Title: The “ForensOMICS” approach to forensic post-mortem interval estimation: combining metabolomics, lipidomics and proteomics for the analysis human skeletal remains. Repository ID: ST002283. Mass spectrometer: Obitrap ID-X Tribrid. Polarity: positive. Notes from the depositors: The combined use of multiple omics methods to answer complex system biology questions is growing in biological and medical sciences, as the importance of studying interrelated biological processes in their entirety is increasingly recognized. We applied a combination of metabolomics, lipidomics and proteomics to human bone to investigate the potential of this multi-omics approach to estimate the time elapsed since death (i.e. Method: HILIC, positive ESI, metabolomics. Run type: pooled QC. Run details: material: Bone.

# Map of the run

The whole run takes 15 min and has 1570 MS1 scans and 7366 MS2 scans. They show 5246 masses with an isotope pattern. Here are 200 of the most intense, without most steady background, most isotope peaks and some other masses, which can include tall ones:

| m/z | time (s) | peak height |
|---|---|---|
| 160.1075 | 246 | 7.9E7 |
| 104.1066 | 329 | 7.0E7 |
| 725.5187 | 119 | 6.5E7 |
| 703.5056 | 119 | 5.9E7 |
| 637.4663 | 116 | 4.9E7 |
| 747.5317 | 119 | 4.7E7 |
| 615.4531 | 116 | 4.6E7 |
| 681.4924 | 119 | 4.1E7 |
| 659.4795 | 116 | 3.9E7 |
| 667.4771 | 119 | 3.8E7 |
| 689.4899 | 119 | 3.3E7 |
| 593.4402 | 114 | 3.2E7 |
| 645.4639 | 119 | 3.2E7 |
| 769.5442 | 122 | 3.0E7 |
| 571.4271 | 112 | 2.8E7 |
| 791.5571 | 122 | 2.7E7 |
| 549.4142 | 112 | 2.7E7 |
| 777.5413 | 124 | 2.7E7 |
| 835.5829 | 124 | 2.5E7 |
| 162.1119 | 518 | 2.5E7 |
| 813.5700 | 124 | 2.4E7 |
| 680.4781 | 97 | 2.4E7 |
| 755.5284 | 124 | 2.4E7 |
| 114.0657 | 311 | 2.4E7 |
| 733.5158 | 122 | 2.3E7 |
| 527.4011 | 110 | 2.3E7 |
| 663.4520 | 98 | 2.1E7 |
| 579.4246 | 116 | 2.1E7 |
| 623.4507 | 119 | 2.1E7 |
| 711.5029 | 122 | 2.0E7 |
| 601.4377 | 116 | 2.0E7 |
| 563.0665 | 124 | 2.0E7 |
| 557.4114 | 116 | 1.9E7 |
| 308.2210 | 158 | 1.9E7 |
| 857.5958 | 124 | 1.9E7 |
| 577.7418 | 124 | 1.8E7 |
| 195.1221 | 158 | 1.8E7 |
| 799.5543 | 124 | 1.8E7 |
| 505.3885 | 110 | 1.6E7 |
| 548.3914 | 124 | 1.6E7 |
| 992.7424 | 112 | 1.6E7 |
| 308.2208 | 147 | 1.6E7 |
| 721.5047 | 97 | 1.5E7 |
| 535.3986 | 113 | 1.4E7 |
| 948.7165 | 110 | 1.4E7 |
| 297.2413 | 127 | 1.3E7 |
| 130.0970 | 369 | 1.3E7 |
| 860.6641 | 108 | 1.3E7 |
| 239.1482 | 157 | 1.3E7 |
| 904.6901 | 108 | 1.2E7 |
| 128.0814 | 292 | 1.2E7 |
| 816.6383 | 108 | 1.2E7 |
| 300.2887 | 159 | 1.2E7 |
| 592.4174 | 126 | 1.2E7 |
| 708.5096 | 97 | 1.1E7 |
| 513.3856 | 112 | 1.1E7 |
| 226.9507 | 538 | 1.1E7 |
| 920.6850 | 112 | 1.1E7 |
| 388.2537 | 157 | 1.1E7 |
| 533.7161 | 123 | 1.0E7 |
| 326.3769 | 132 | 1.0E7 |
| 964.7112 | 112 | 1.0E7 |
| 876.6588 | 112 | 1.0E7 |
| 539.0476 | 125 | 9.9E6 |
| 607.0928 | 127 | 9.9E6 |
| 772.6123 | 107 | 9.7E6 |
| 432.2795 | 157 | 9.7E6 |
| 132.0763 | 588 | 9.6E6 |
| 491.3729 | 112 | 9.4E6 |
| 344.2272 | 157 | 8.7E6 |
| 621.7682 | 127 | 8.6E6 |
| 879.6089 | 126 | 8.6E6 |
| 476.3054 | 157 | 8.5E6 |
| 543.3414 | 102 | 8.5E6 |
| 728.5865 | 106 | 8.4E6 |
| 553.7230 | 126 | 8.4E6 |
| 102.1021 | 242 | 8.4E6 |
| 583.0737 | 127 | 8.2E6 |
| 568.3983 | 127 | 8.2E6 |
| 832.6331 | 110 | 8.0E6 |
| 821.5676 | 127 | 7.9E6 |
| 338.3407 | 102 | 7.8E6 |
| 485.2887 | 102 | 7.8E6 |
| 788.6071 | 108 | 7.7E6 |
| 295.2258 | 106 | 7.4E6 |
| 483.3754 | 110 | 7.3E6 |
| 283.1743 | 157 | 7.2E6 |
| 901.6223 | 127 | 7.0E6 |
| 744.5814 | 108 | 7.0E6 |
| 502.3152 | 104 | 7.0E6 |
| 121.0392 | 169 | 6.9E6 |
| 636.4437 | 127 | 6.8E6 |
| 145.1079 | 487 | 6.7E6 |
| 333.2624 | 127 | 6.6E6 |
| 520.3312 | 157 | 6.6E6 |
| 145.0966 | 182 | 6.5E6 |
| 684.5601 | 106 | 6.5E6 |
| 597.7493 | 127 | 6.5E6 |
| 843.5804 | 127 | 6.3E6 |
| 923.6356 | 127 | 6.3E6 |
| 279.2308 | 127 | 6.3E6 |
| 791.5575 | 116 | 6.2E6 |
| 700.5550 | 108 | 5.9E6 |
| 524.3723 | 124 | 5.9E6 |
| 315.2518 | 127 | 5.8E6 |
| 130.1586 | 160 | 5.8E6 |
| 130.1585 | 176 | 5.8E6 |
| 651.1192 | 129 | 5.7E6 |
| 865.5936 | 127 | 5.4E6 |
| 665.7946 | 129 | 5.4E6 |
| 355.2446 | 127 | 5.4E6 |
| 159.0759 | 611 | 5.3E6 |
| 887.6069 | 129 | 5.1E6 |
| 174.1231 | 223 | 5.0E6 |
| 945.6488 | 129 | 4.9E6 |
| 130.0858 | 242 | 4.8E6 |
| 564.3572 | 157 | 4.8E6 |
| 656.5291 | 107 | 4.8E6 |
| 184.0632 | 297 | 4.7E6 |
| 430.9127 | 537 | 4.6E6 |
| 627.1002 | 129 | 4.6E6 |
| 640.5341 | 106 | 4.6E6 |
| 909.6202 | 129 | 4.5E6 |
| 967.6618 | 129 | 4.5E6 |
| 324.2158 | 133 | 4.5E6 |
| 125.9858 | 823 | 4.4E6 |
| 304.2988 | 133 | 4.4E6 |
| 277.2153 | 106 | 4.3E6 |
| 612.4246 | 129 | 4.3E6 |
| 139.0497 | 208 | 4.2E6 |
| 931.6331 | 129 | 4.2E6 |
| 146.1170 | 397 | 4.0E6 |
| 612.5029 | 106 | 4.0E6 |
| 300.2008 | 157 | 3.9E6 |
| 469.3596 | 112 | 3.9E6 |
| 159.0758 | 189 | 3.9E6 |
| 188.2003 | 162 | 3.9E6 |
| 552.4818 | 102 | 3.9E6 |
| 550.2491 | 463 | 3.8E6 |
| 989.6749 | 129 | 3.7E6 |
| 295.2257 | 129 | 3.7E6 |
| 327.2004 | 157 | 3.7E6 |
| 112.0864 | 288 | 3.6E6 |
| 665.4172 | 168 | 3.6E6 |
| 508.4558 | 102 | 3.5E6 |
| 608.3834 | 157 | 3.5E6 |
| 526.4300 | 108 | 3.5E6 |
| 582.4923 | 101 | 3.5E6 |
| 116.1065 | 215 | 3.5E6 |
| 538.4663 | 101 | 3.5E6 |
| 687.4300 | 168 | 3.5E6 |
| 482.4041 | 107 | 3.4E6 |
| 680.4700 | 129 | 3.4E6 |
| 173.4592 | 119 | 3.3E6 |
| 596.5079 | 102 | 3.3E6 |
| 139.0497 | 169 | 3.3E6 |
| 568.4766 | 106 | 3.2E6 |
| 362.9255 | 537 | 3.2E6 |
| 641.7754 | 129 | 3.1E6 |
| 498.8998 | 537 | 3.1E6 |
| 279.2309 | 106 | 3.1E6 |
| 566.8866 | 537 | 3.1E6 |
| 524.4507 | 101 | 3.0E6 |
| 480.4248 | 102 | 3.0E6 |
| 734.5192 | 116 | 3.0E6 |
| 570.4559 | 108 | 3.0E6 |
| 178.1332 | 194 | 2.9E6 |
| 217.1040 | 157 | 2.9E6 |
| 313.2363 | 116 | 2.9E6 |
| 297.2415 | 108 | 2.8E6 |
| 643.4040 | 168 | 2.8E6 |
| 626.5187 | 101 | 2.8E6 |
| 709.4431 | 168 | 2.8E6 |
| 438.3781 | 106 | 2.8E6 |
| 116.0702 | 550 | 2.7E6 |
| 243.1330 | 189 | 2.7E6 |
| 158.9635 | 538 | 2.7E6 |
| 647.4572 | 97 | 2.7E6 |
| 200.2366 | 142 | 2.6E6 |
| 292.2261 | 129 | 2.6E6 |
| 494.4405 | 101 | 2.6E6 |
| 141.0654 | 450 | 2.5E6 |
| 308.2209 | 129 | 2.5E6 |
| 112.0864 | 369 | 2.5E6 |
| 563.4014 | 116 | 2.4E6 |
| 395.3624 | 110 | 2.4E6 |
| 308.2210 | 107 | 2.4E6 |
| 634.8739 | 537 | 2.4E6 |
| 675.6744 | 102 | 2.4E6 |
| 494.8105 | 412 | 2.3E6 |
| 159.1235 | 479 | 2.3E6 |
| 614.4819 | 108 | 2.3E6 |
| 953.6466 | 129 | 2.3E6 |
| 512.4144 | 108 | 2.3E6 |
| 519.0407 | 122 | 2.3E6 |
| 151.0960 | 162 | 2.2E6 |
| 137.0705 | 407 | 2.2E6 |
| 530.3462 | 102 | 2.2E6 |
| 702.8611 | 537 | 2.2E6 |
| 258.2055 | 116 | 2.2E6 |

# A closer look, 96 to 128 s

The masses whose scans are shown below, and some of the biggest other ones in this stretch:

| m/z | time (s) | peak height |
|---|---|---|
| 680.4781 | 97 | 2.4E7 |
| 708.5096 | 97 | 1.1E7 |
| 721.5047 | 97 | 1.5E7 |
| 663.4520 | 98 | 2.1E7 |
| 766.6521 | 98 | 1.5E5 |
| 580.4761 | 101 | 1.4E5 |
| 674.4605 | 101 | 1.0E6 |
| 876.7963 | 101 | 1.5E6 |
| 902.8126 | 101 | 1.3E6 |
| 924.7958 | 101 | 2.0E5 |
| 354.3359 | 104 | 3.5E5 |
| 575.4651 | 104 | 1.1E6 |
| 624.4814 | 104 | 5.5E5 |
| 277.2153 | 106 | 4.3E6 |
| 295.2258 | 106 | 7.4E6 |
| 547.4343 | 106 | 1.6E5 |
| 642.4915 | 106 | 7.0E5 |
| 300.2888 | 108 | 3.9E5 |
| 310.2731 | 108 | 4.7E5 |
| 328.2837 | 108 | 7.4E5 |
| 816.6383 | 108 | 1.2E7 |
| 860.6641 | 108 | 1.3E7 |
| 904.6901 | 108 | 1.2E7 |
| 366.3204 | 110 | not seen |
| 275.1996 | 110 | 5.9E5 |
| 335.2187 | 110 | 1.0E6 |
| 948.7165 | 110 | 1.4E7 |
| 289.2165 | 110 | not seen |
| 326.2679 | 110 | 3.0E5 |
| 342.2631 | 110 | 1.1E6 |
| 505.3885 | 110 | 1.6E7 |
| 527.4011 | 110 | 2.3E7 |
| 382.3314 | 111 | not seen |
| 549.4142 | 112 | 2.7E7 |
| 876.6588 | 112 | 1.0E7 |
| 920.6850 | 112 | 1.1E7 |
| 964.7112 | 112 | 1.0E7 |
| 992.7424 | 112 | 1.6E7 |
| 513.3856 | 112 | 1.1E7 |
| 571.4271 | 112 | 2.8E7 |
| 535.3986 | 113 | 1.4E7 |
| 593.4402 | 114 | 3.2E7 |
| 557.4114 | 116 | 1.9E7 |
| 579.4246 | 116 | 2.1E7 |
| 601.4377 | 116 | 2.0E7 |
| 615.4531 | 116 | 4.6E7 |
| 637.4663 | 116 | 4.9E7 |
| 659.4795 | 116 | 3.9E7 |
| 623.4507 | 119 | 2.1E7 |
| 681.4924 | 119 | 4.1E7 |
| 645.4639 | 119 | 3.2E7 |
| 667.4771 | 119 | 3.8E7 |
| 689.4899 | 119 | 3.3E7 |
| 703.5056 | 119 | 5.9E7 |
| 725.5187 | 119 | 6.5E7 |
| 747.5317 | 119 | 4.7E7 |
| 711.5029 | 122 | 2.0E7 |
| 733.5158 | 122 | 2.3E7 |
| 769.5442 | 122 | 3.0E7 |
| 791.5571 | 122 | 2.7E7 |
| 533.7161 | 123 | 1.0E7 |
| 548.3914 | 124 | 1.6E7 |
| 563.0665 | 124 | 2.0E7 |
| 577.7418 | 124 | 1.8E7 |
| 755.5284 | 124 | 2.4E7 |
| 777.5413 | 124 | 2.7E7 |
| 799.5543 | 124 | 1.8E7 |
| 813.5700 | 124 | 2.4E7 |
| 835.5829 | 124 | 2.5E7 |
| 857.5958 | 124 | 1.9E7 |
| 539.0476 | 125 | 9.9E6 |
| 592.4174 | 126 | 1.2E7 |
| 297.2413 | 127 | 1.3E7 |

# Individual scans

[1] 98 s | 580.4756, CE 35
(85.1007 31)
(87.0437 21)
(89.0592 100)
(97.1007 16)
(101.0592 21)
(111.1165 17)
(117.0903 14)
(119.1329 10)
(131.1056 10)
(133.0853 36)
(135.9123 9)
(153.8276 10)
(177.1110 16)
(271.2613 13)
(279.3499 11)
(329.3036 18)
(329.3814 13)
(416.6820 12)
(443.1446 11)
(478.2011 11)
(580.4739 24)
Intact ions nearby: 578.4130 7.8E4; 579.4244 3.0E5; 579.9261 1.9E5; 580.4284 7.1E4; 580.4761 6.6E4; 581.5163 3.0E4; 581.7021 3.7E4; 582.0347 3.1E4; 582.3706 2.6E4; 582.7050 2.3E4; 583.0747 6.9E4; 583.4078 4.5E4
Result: Ion formula C31H66NO8+; adduct and structure open.
Fragment ions:
  580.4739 precursor
  329.3036 C20H41O3+
  271.2613 C17H35O2+
  131.1056 C7H15O2+
  117.0903 C6H13O2+
  111.1165 C8H15+
  101.0592 C5H9O2+
  97.1007 C7H13+
  87.0437 C4H7O2+
  85.1007 C6H13+

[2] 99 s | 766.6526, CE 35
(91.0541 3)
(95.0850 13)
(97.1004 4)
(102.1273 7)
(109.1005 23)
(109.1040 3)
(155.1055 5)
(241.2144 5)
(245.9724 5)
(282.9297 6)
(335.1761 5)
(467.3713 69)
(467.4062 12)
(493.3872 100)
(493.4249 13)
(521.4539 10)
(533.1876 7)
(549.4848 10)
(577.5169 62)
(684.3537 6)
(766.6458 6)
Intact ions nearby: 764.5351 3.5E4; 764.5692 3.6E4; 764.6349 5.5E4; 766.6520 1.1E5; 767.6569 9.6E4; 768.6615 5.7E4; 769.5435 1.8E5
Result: Ion formula C46H88NO7+; adduct and structure open. Likely class: Glycerolipids.
Fragment ions:
  766.6458 precursor
  577.5169 C37H69O4+
  549.4848 C35H65O4+
  521.4539 C33H61O4+
  493.3872 C30H53O5+
  467.4062 C29H55O4+
  467.3713 C28H51O5+
  241.2144 C15H29O2+
  155.1055 C9H15O2+
  109.1005 C8H13+
  97.1004 C7H13+
  95.0850 C7H11+

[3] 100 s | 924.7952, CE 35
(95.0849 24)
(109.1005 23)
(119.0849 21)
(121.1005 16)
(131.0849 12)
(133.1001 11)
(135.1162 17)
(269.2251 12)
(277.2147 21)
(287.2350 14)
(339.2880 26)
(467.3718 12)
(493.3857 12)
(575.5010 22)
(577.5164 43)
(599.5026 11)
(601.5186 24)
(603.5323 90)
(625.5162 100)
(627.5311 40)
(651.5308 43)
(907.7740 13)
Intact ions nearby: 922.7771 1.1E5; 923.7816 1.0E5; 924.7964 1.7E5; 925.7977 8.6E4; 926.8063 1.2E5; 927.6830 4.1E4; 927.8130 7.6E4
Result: Ion C59H106NO6+, likely [M+NH4]+ of C59H102O6; structure open. Likely class: Glycerolipids.
Fragment ions:
  651.5308 C43H71O4+
  627.5311 C41H71O4+
  625.5162 C41H69O4+
  603.5323 C39H71O4+
  577.5164 C37H69O4+
  575.5010 C37H67O4+
  493.3857 C30H53O5+
  467.3718 C28H51O5+
  339.2880 C21H39O3+
  287.2350 C20H31O+
  277.2147 C18H29O2+
  269.2251 C20H29+
  135.1162 C10H15+
  133.1001 C10H13+
  131.0849 C10H11+
  121.1005 C9H13+
  119.0849 C9H11+
  109.1005 C8H13+
  95.0849 C7H11+

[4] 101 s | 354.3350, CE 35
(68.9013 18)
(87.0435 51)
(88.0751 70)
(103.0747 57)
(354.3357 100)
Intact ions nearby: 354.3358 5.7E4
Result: Best ion formula, uncertain: C22H44NO2+.
Fragment ions:
  354.3357 precursor
  103.0747 C5H11O2+
  88.0751 C4H10NO+
  87.0435 C4H7O2+

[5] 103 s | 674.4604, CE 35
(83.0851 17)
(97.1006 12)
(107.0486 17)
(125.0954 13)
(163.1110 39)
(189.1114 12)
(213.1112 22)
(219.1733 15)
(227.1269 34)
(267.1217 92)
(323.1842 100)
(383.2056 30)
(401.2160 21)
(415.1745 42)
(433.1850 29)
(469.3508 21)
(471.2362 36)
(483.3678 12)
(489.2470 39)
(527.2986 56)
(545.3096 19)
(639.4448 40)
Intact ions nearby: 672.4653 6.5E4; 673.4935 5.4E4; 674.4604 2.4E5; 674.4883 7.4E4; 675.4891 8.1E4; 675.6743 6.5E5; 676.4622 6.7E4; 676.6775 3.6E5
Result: Ion formula C39H64NO8+; adduct and structure open. Likely class: Benzene and substituted derivatives.
Fragment ions:
  639.4448 C39H61NO6+•
  545.3096 C31H45O8+
  489.2470 C27H37O8+
  483.3678 C31H49NO3+•
  469.3508 C27H49O6+
  401.2160 C20H33O8+
  383.2056 C20H31O7+
  323.1842 C18H27O5+
  267.1217 C14H19O5+
  227.1269 C12H19O4+
  219.1733 C15H23O+
  213.1112 C11H17O4+
  189.1114 C9H17O4+
  163.1110 C11H15O+
  125.0954 C8H13O+
  107.0486 C7H7O+
  97.1006 C7H13+
  83.0851 C6H11+

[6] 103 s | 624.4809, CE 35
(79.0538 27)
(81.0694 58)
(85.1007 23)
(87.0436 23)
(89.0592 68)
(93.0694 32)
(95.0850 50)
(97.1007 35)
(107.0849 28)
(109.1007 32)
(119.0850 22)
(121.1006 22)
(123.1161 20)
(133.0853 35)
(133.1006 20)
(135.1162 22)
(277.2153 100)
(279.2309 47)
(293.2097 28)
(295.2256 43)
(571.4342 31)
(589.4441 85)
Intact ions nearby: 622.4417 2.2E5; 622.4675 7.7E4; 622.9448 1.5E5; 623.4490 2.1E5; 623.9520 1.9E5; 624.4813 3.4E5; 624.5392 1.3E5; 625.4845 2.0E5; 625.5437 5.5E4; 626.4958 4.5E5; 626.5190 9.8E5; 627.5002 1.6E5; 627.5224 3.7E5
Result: Ion C36H66NO7+, likely [M+NH4]+ of C36H62O7; structure open.
Fragment ions:
  589.4441 C36H61O6+
  571.4342 C36H59O5+
  295.2256 C18H31O3+
  293.2097 C18H29O3+
  279.2309 C18H31O2+
  277.2153 C18H29O2+
  135.1162 C10H15+
  133.1006 C10H13+
  123.1161 C9H15+
  121.1006 C9H13+
  119.0850 C9H11+
  109.1007 C8H13+
  107.0849 C8H11+
  97.1007 C7H13+
  95.0850 C7H11+
  93.0694 C7H9+
  87.0436 C4H7O2+
  85.1007 C6H13+
  81.0694 C6H9+
  79.0538 C6H7+

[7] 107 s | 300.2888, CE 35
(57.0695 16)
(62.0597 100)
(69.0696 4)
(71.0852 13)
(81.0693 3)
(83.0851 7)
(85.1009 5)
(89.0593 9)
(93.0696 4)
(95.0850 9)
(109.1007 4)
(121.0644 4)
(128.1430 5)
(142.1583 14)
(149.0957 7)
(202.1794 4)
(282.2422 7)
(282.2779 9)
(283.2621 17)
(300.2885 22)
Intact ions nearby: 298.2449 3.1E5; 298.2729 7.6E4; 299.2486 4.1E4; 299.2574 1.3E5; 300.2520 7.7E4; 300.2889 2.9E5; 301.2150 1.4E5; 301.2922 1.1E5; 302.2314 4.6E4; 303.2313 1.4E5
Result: NAE 16:0, C18H37NO2, [M+H]+; N-acylethanolamine by its class-specific fragments.
Fragment ions:
  300.2885 precursor
  283.2621 C18H35O2+
  282.2779 C18H36NO+
  142.1583 C9H20N+
  128.1430 C8H18N+
  95.0850 C7H11+
  85.1009 C6H13+
  83.0851 C6H11+
  71.0852 C5H11+
  69.0696 C5H9+
  62.0597 C2H8NO+
  57.0695 C4H9+

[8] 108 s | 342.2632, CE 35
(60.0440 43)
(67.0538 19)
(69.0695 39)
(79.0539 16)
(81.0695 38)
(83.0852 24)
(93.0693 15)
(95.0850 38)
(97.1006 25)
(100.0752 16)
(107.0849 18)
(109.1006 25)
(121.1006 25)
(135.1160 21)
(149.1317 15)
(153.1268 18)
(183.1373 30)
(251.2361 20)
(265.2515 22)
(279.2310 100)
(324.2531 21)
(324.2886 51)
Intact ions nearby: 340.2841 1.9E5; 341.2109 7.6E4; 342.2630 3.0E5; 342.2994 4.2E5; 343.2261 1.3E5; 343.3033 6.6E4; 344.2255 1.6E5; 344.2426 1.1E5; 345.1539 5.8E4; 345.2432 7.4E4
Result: Best ion formula, uncertain: C19H36NO4+. The spectrum may be mixed.
Fragment ions:
  279.2310 C18H31O2+
  265.2515 C18H33O+
  251.2361 C17H31O+
  183.1373 C11H19O2+
  153.1268 C10H17O+
  149.1317 C11H17+
  135.1160 C10H15+
  121.1006 C9H13+
  109.1006 C8H13+
  107.0849 C8H11+
  100.0752 C5H10NO+
  97.1006 C7H13+
  95.0850 C7H11+
  93.0693 C7H9+
  83.0852 C6H11+
  81.0695 C6H9+
  79.0539 C6H7+
  69.0695 C5H9+
  67.0538 C5H7+
  60.0440 C2H6NO+

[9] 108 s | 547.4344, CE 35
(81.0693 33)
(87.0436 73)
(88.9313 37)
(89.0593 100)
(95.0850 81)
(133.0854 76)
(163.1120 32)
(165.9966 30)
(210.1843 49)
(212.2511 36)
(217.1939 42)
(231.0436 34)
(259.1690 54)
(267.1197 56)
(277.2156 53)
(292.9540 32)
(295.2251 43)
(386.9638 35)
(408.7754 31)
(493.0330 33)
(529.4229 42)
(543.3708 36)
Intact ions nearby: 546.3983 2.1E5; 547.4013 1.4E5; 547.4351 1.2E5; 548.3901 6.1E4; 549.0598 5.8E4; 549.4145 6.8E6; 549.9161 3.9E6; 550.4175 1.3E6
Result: Best ion formula, uncertain: C34H59O5+. The spectrum may be mixed.
Fragment ions:
  529.4229 C34H57O4+
  295.2251 C18H31O3+
  277.2156 C18H29O2+
  217.1939 C16H25+
  95.0850 C7H11+
  87.0436 C4H7O2+
  81.0693 C6H9+

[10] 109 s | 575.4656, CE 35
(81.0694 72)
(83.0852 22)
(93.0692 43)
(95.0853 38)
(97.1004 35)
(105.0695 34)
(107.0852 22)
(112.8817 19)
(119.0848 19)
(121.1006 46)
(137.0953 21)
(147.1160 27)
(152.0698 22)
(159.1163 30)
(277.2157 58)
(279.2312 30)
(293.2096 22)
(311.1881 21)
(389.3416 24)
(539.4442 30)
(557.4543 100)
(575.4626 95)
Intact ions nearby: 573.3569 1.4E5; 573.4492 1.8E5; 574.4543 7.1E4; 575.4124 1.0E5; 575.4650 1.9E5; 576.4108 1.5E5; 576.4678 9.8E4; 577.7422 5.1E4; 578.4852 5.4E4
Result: Best ion formula, uncertain: C36H63O5+.
Fragment ions:
  575.4626 precursor
  557.4543 C36H61O4+
  539.4442 C36H59O3+
  293.2096 C18H29O3+
  279.2312 C18H31O2+
  277.2157 C18H29O2+
  159.1163 C12H15+
  147.1160 C11H15+
  137.0953 C9H13O+
  121.1006 C9H13+
  119.0848 C9H11+
  107.0852 C8H11+
  105.0695 C8H9+
  97.1004 C7H13+
  95.0853 C7H11+
  93.0692 C7H9+
  83.0852 C6H11+
  81.0694 C6H9+

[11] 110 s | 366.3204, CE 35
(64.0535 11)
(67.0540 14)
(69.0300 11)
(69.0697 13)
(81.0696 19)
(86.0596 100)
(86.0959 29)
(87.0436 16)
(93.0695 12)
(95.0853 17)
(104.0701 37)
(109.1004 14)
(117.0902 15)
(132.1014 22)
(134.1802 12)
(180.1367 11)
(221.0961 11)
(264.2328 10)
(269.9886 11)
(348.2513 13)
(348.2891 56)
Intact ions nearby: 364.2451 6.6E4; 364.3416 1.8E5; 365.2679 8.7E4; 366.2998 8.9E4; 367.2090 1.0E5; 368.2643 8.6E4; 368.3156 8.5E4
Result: Best ion formula, uncertain: C19H44NO5+. A better scan would help confirm this.
Fragment ions:
  180.1367 C11H18NO+
  132.1014 C6H14NO2+
  117.0902 C6H13O2+
  109.1004 C8H13+
  104.0701 C4H10NO2+
  95.0853 C7H11+
  93.0695 C7H9+
  87.0436 C4H7O2+
  86.0959 C5H12N+
  86.0596 C4H8NO+
  81.0696 C6H9+
  69.0697 C5H9+
  67.0540 C5H7+

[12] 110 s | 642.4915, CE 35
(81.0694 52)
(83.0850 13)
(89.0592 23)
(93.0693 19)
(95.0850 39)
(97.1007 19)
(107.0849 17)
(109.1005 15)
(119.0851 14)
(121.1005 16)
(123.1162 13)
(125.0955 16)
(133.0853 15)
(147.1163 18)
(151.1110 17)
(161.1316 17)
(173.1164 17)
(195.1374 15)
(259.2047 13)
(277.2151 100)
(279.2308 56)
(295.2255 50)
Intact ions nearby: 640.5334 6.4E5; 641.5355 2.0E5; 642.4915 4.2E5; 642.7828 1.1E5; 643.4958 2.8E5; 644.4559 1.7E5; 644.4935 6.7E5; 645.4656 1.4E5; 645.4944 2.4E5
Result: Ion C36H68NO8+, likely [M+NH4]+ of C36H64O8; structure open.
Fragment ions:
  295.2255 C18H31O3+
  279.2308 C18H31O2+
  277.2151 C18H29O2+
  259.2047 C18H27O+
  195.1374 C12H19O2+
  173.1164 C9H17O3+
  161.1316 C12H17+
  151.1110 C10H15O+
  147.1163 C11H15+
  125.0955 C8H13O+
  123.1162 C9H15+
  121.1005 C9H13+
  119.0851 C9H11+
  109.1005 C8H13+
  107.0849 C8H11+
  97.1007 C7H13+
  95.0850 C7H11+
  93.0693 C7H9+
  83.0850 C6H11+
  81.0694 C6H9+

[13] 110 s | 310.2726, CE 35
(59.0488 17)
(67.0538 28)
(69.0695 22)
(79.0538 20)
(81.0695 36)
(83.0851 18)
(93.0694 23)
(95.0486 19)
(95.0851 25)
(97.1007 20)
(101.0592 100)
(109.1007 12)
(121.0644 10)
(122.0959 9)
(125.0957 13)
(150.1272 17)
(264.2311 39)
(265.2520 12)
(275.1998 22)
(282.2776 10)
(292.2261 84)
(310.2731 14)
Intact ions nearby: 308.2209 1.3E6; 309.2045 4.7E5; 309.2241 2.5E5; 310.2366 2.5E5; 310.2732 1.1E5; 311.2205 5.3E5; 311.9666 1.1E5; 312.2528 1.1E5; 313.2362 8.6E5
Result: Best ion formula, uncertain: C19H36NO2+. The spectrum may be mixed.
Fragment ions:
  310.2731 precursor
  282.2776 C18H36NO+
  265.2520 C18H33O+
  264.2311 C17H30NO+
  150.1272 C10H16N+
  125.0957 C8H13O+
  122.0959 C8H12N+
  121.0644 C8H9O+
  109.1007 C8H13+
  101.0592 C5H9O2+
  97.1007 C7H13+
  95.0851 C7H11+
  95.0486 C6H7O+
  93.0694 C7H9+
  83.0851 C6H11+
  81.0695 C6H9+
  79.0538 C6H7+
  69.0695 C5H9+
  67.0538 C5H7+
  59.0488 C3H7O+

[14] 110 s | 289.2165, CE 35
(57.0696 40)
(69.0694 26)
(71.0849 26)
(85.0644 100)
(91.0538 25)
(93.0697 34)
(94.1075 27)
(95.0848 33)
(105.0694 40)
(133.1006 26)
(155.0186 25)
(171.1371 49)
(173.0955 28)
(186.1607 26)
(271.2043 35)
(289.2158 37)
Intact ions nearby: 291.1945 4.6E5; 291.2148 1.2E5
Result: Unknown.

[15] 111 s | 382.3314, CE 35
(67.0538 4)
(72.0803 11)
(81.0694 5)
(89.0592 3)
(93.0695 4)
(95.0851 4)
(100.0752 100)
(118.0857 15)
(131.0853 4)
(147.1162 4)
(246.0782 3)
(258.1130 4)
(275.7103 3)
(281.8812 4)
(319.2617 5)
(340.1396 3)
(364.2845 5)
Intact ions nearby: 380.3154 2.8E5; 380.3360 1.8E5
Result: A weak lead: FA 18:1 amide of valine, C23H43NO3, [M+H]+.
Fragment ions:
  319.2617 C21H35O2+
  131.0853 C10H11+
  118.0857 C5H12NO2+
  100.0752 C5H10NO+
  81.0694 C6H9+
  72.0803 C4H10N+

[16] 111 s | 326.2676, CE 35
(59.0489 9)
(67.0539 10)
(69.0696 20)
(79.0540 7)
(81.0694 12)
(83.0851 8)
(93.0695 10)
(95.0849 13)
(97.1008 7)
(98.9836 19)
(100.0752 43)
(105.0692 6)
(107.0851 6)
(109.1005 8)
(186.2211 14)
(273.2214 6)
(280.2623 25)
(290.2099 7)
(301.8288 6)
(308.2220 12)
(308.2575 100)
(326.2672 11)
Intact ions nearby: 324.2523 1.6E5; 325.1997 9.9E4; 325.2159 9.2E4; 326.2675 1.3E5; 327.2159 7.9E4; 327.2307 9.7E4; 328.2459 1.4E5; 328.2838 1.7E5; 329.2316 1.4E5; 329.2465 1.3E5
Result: Ion formula C19H36NO3+; adduct and structure open.
Fragment ions:
  326.2672 precursor
  308.2575 C19H34NO2+
  280.2623 C18H34NO+
  186.2211 C12H28N+
  109.1005 C8H13+
  107.0851 C8H11+
  105.0692 C8H9+
  100.0752 C5H10NO+
  97.1008 C7H13+
  95.0849 C7H11+
  93.0695 C7H9+
  83.0851 C6H11+
  81.0694 C6H9+
  79.0540 C6H7+
  69.0696 C5H9+
  67.0539 C5H7+
  59.0489 C3H7O+

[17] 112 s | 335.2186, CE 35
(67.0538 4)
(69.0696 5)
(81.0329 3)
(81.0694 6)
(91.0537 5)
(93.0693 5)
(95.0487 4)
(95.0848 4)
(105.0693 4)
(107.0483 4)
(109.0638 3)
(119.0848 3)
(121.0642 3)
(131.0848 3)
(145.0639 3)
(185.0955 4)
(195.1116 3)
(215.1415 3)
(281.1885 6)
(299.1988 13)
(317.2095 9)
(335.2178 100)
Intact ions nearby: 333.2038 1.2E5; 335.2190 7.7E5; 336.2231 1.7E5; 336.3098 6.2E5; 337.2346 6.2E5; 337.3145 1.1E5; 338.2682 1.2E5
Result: No annotation.

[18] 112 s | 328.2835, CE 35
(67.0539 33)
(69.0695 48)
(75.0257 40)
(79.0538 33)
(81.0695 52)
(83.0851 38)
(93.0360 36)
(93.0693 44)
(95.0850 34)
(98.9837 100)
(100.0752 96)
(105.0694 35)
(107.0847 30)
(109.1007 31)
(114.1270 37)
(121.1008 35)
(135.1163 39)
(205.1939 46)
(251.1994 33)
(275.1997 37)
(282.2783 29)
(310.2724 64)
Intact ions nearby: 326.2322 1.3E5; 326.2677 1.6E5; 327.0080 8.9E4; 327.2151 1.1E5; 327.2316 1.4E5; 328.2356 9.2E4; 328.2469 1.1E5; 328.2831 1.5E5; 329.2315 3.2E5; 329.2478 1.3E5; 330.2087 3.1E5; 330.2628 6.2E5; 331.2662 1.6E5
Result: Best ion formula, uncertain: C19H38NO3+. The spectrum may be mixed.
Fragment ions:
  310.2724 C19H36NO2+
  282.2783 C18H36NO+
  251.1994 C16H27O2+
  135.1163 C10H15+
  121.1008 C9H13+
  109.1007 C8H13+
  107.0847 C8H11+
  105.0694 C8H9+
  95.0850 C7H11+
  93.0693 C7H9+
  83.0851 C6H11+
  81.0695 C6H9+
  79.0538 C6H7+
  69.0695 C5H9+
  67.0539 C5H7+

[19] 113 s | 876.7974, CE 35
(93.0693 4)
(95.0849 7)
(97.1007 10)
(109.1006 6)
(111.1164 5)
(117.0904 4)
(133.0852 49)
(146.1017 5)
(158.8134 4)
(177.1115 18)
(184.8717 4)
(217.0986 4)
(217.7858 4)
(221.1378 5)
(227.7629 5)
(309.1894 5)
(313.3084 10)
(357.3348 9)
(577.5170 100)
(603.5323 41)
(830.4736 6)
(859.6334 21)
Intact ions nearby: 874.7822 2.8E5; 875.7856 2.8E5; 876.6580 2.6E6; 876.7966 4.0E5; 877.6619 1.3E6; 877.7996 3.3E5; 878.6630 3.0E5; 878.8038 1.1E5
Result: Best ion formula, uncertain: C55H106NO6+. The spectrum may be mixed.
Fragment ions:
  603.5323 C39H71O4+
  577.5170 C37H69O4+
  357.3348 C22H45O3+
  313.3084 C20H41O2+
  111.1164 C8H15+
  109.1006 C8H13+
  97.1007 C7H13+
  95.0849 C7H11+
  93.0693 C7H9+

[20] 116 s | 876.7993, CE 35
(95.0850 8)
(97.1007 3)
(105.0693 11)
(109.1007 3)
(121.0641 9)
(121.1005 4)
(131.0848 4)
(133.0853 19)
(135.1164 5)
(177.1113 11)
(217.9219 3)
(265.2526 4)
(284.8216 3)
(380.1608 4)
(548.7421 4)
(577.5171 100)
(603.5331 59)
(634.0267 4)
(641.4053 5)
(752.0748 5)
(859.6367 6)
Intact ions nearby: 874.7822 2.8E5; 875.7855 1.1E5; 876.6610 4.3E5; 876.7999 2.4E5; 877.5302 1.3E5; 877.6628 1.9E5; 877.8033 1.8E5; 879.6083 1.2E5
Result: Ion C55H106NO6+, likely [M+NH4]+ of C55H102O6; structure open. Likely class: Glycerolipids.
Fragment ions:
  603.5331 C39H71O4+
  577.5171 C37H69O4+
  135.1164 C10H15+
  121.0641 C8H9O+
  105.0693 C8H9+
  95.0850 C7H11+

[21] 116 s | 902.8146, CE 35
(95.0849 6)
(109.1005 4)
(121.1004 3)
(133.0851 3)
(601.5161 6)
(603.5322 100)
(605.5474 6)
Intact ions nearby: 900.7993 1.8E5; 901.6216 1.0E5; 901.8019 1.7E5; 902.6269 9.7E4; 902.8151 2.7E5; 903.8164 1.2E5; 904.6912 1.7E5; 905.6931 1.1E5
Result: triacylglycerol; TG 54:3; C57H104O6; [M+NH4]+.
Fragment ions:
  605.5474 C39H73O4+
  603.5322 C39H71O4+
  601.5161 C39H69O4+
  109.1005 C8H13+
  95.0849 C7H11+

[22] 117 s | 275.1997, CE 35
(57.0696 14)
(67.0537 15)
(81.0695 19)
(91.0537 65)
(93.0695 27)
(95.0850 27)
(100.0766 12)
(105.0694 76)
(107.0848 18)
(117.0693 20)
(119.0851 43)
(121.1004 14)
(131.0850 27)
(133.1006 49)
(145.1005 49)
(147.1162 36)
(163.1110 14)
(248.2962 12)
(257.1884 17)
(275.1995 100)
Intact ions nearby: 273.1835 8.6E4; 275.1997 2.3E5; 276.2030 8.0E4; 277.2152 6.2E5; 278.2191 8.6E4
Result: Ion formula C18H27O2+; adduct and structure open. Likely class: Fatty Acyls.
Fragment ions:
  275.1995 precursor
  257.1884 C18H25O+
  163.1110 C11H15O+
  147.1162 C11H15+
  145.1005 C11H13+
  133.1006 C10H13+
  131.0850 C10H11+
  121.1004 C9H13+
  119.0851 C9H11+
  117.0693 C9H9+
  107.0848 C8H11+
  105.0694 C8H9+
  95.0850 C7H11+
  93.0695 C7H9+
  91.0537 C7H7+
  81.0695 C6H9+
  67.0537 C5H7+
  57.0696 C4H9+

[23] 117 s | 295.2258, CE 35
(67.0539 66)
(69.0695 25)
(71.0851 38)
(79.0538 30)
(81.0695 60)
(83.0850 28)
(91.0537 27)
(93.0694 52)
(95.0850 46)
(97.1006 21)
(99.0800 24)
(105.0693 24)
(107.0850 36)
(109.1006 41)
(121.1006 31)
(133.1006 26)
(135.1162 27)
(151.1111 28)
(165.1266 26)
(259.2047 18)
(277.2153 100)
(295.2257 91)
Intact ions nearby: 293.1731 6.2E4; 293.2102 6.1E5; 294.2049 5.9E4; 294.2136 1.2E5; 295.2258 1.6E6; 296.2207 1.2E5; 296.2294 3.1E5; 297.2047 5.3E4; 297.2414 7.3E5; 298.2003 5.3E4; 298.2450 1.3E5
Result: Ion formula C18H31O3+; adduct and structure open. Likely class: Fatty Acyls.
Fragment ions:
  295.2257 precursor
  277.2153 C18H29O2+
  259.2047 C18H27O+
  165.1266 C11H17O+
  151.1111 C10H15O+
  135.1162 C10H15+
  133.1006 C10H13+
  121.1006 C9H13+
  109.1006 C8H13+
  107.0850 C8H11+
  105.0693 C8H9+
  99.0800 C6H11O+
  97.1006 C7H13+
  95.0850 C7H11+
  93.0694 C7H9+
  91.0537 C7H7+
  83.0850 C6H11+
  81.0695 C6H9+
  79.0538 C6H7+
  71.0851 C5H11+
  69.0695 C5H9+
  67.0539 C5H7+

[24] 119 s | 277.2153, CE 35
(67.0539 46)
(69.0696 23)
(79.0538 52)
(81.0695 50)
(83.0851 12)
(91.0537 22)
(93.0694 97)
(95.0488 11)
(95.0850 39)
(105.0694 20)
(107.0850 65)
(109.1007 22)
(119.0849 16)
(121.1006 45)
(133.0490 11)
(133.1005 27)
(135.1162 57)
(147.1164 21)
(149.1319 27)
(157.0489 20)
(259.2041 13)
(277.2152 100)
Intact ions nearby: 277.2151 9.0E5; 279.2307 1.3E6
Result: Comes out with scan 23, whose fragments include this mass, so it may be a piece broken off in the ion source. Going by this scan only: Ion formula C18H29O2+; adduct and structure open. Possibly formed in the source.
Fragment ions:
  277.2152 precursor
  259.2041 C18H27O+
  149.1319 C11H17+
  147.1164 C11H15+
  135.1162 C10H15+
  133.1005 C10H13+
  121.1006 C9H13+
  119.0849 C9H11+
  109.1007 C8H13+
  107.0850 C8H11+
  105.0694 C8H9+
  95.0850 C7H11+
  95.0488 C6H7O+
  93.0694 C7H9+
  91.0537 C7H7+
  83.0851 C6H11+
  81.0695 C6H9+
  79.0538 C6H7+
  69.0696 C5H9+
  67.0539 C5H7+

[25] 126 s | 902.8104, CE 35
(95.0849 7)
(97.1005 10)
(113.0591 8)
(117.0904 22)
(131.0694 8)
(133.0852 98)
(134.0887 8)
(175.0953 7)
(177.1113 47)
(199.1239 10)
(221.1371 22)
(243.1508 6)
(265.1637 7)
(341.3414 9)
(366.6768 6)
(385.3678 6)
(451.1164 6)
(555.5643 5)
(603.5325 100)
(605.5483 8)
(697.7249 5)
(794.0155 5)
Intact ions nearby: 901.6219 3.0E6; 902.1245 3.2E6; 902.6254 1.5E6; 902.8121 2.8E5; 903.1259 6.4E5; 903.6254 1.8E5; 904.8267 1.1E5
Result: Best ion formula, uncertain: C57H108NO6+. The spectrum may be mixed.
Fragment ions:
  605.5483 C39H73O4+
  603.5325 C39H71O4+
  265.1637 C12H25O6+
  175.0953 C8H15O4+
  131.0694 C6H11O3+
  117.0904 C6H13O2+
  113.0591 C6H9O2+
  97.1005 C7H13+
  95.0849 C7H11+

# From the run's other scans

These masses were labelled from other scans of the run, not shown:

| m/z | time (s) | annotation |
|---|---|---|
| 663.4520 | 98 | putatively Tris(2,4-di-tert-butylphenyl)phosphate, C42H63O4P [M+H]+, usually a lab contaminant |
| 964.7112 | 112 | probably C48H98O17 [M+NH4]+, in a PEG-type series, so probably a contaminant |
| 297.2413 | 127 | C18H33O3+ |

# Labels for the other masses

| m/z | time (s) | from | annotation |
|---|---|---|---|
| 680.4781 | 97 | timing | probably [M+NH4]+ of the molecule that gives 663.4520 (putatively Tris(2,4-di-tert-butylphenyl)phosphate), usually a lab contaminant |
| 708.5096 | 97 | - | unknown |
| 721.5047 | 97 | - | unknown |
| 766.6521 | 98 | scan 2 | C46H88NO7+ |
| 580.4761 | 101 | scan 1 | C31H66NO8+ |
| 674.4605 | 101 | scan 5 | C39H64NO8+ |
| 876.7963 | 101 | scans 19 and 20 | probably C55H102O6 [M+NH4]+ |
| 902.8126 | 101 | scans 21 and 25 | TG 54:3, C57H104O6 [M+NH4]+ |
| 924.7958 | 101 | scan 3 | probably C59H102O6 [M+NH4]+ |
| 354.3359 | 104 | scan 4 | tentatively C22H44NO2+ |
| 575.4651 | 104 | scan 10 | tentatively C36H63O5+ |
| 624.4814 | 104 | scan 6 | probably C36H62O7 [M+NH4]+ |
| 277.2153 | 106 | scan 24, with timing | C18H29O2+, probably an in-source fragment of the molecule that gives 295.2258 (C18H31O3+) |
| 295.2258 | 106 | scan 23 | C18H31O3+ |
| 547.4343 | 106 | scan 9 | tentatively C34H59O5+ (the spectrum may be mixed) |
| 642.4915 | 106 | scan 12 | probably C36H64O8 [M+NH4]+ |
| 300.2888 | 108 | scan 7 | NAE 16:0, C18H37NO2 [M+H]+ |
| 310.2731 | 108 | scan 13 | tentatively C19H36NO2+ (the spectrum may be mixed) |
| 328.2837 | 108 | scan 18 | tentatively C19H38NO3+ (the spectrum may be mixed) |
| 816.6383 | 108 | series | probably an ethoxylated polymer, in a series 44.026 Da apart in neutral mass |
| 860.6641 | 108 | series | probably an ethoxylated polymer, in a series 44.026 Da apart in neutral mass |
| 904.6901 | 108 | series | probably an ethoxylated polymer, in a series 44.026 Da apart in neutral mass |
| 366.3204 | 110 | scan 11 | tentatively C19H44NO5+ (not in the survey scan, so doubtful) |
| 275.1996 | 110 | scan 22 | C18H27O2+ |
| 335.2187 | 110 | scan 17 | unknown |
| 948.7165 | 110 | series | probably an ethoxylated polymer, in a series 44.026 Da apart in neutral mass |
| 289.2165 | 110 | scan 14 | unknown |
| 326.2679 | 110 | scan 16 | C19H36NO3+ |
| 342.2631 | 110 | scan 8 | tentatively C19H36NO4+ (the spectrum may be mixed) |
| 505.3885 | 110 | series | probably an ethoxylated polymer, in a series 44.026 Da apart in neutral mass |
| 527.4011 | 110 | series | probably an ethoxylated polymer, in a series 44.026 Da apart in neutral mass |
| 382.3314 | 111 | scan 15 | tentatively FA 18:1 amide of valine, C23H43NO3 [M+H]+ (not in the survey scan, so doubtful) |
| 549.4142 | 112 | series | probably an ethoxylated polymer, in a series 44.026 Da apart in neutral mass |
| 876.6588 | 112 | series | probably an ethoxylated polymer, in a series 44.026 Da apart in neutral mass |
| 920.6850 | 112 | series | probably an ethoxylated polymer, in a series 44.026 Da apart in neutral mass |
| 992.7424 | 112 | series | probably an ethoxylated polymer, in a series 44.026 Da apart in neutral mass |
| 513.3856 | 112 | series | probably an ethoxylated polymer, in a series 44.026 Da apart in neutral mass |
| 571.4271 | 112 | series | probably an ethoxylated polymer, in a series 44.026 Da apart in neutral mass |
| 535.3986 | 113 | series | probably an ethoxylated polymer, in a series 44.026 Da apart in neutral mass |
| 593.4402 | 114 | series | probably an ethoxylated polymer, in a series 44.026 Da apart in neutral mass |
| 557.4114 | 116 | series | probably an ethoxylated polymer, in a series 44.026 Da apart in neutral mass |
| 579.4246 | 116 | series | probably an ethoxylated polymer, in a series 44.026 Da apart in neutral mass |
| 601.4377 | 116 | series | probably an ethoxylated polymer, in a series 44.026 Da apart in neutral mass |
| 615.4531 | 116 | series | probably an ethoxylated polymer, in a series 44.026 Da apart in neutral mass |
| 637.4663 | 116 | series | probably an ethoxylated polymer, in a series 44.026 Da apart in neutral mass |
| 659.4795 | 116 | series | probably an ethoxylated polymer, in a series 44.026 Da apart in neutral mass |
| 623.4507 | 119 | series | probably an ethoxylated polymer, in a series 44.026 Da apart in neutral mass |
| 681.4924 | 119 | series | probably an ethoxylated polymer, in a series 44.026 Da apart in neutral mass |
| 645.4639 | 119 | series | probably an ethoxylated polymer, in a series 44.026 Da apart in neutral mass |
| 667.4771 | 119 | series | probably an ethoxylated polymer, in a series 44.026 Da apart in neutral mass |
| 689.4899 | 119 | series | probably an ethoxylated polymer, in a series 44.026 Da apart in neutral mass |
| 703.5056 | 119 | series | probably an ethoxylated polymer, in a series 44.026 Da apart in neutral mass |
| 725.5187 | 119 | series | probably an ethoxylated polymer, in a series 44.026 Da apart in neutral mass |
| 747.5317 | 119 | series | probably an ethoxylated polymer, in a series 44.026 Da apart in neutral mass |
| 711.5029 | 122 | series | probably an ethoxylated polymer, in a series 44.026 Da apart in neutral mass |
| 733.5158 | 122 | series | probably an ethoxylated polymer, in a series 44.026 Da apart in neutral mass |
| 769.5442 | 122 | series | probably an ethoxylated polymer, in a series 44.026 Da apart in neutral mass |
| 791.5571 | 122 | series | probably an ethoxylated polymer, in a series 44.026 Da apart in neutral mass |
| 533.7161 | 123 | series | probably an ethoxylated polymer, in a series 44.026 Da apart in neutral mass |
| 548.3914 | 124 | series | probably an ethoxylated polymer, in a series 44.026 Da apart in neutral mass |
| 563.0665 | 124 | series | probably an ethoxylated polymer, in a series 44.026 Da apart in neutral mass |
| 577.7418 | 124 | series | probably an ethoxylated polymer, in a series 44.026 Da apart in neutral mass |
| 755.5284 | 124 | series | probably an ethoxylated polymer, in a series 44.026 Da apart in neutral mass |
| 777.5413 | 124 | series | probably an ethoxylated polymer, in a series 44.026 Da apart in neutral mass |
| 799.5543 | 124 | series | probably an ethoxylated polymer, in a series 44.026 Da apart in neutral mass |
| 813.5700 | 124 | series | probably an ethoxylated polymer, in a series 44.026 Da apart in neutral mass |
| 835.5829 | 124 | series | probably an ethoxylated polymer, in a series 44.026 Da apart in neutral mass |
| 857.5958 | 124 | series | probably an ethoxylated polymer, in a series 44.026 Da apart in neutral mass |
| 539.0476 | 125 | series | probably an ethoxylated polymer, in a series 44.026 Da apart in neutral mass |
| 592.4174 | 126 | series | probably an ethoxylated polymer, in a series 44.026 Da apart in neutral mass |

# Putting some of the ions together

- At 98 s, 2 masses probably come from one molecule, putatively Tris(2,4-di-tert-butylphenyl)phosphate (C42H63O4P), usually a lab contaminant: 663.4520 [M+H]+ and 680.4781 [M+NH4]+.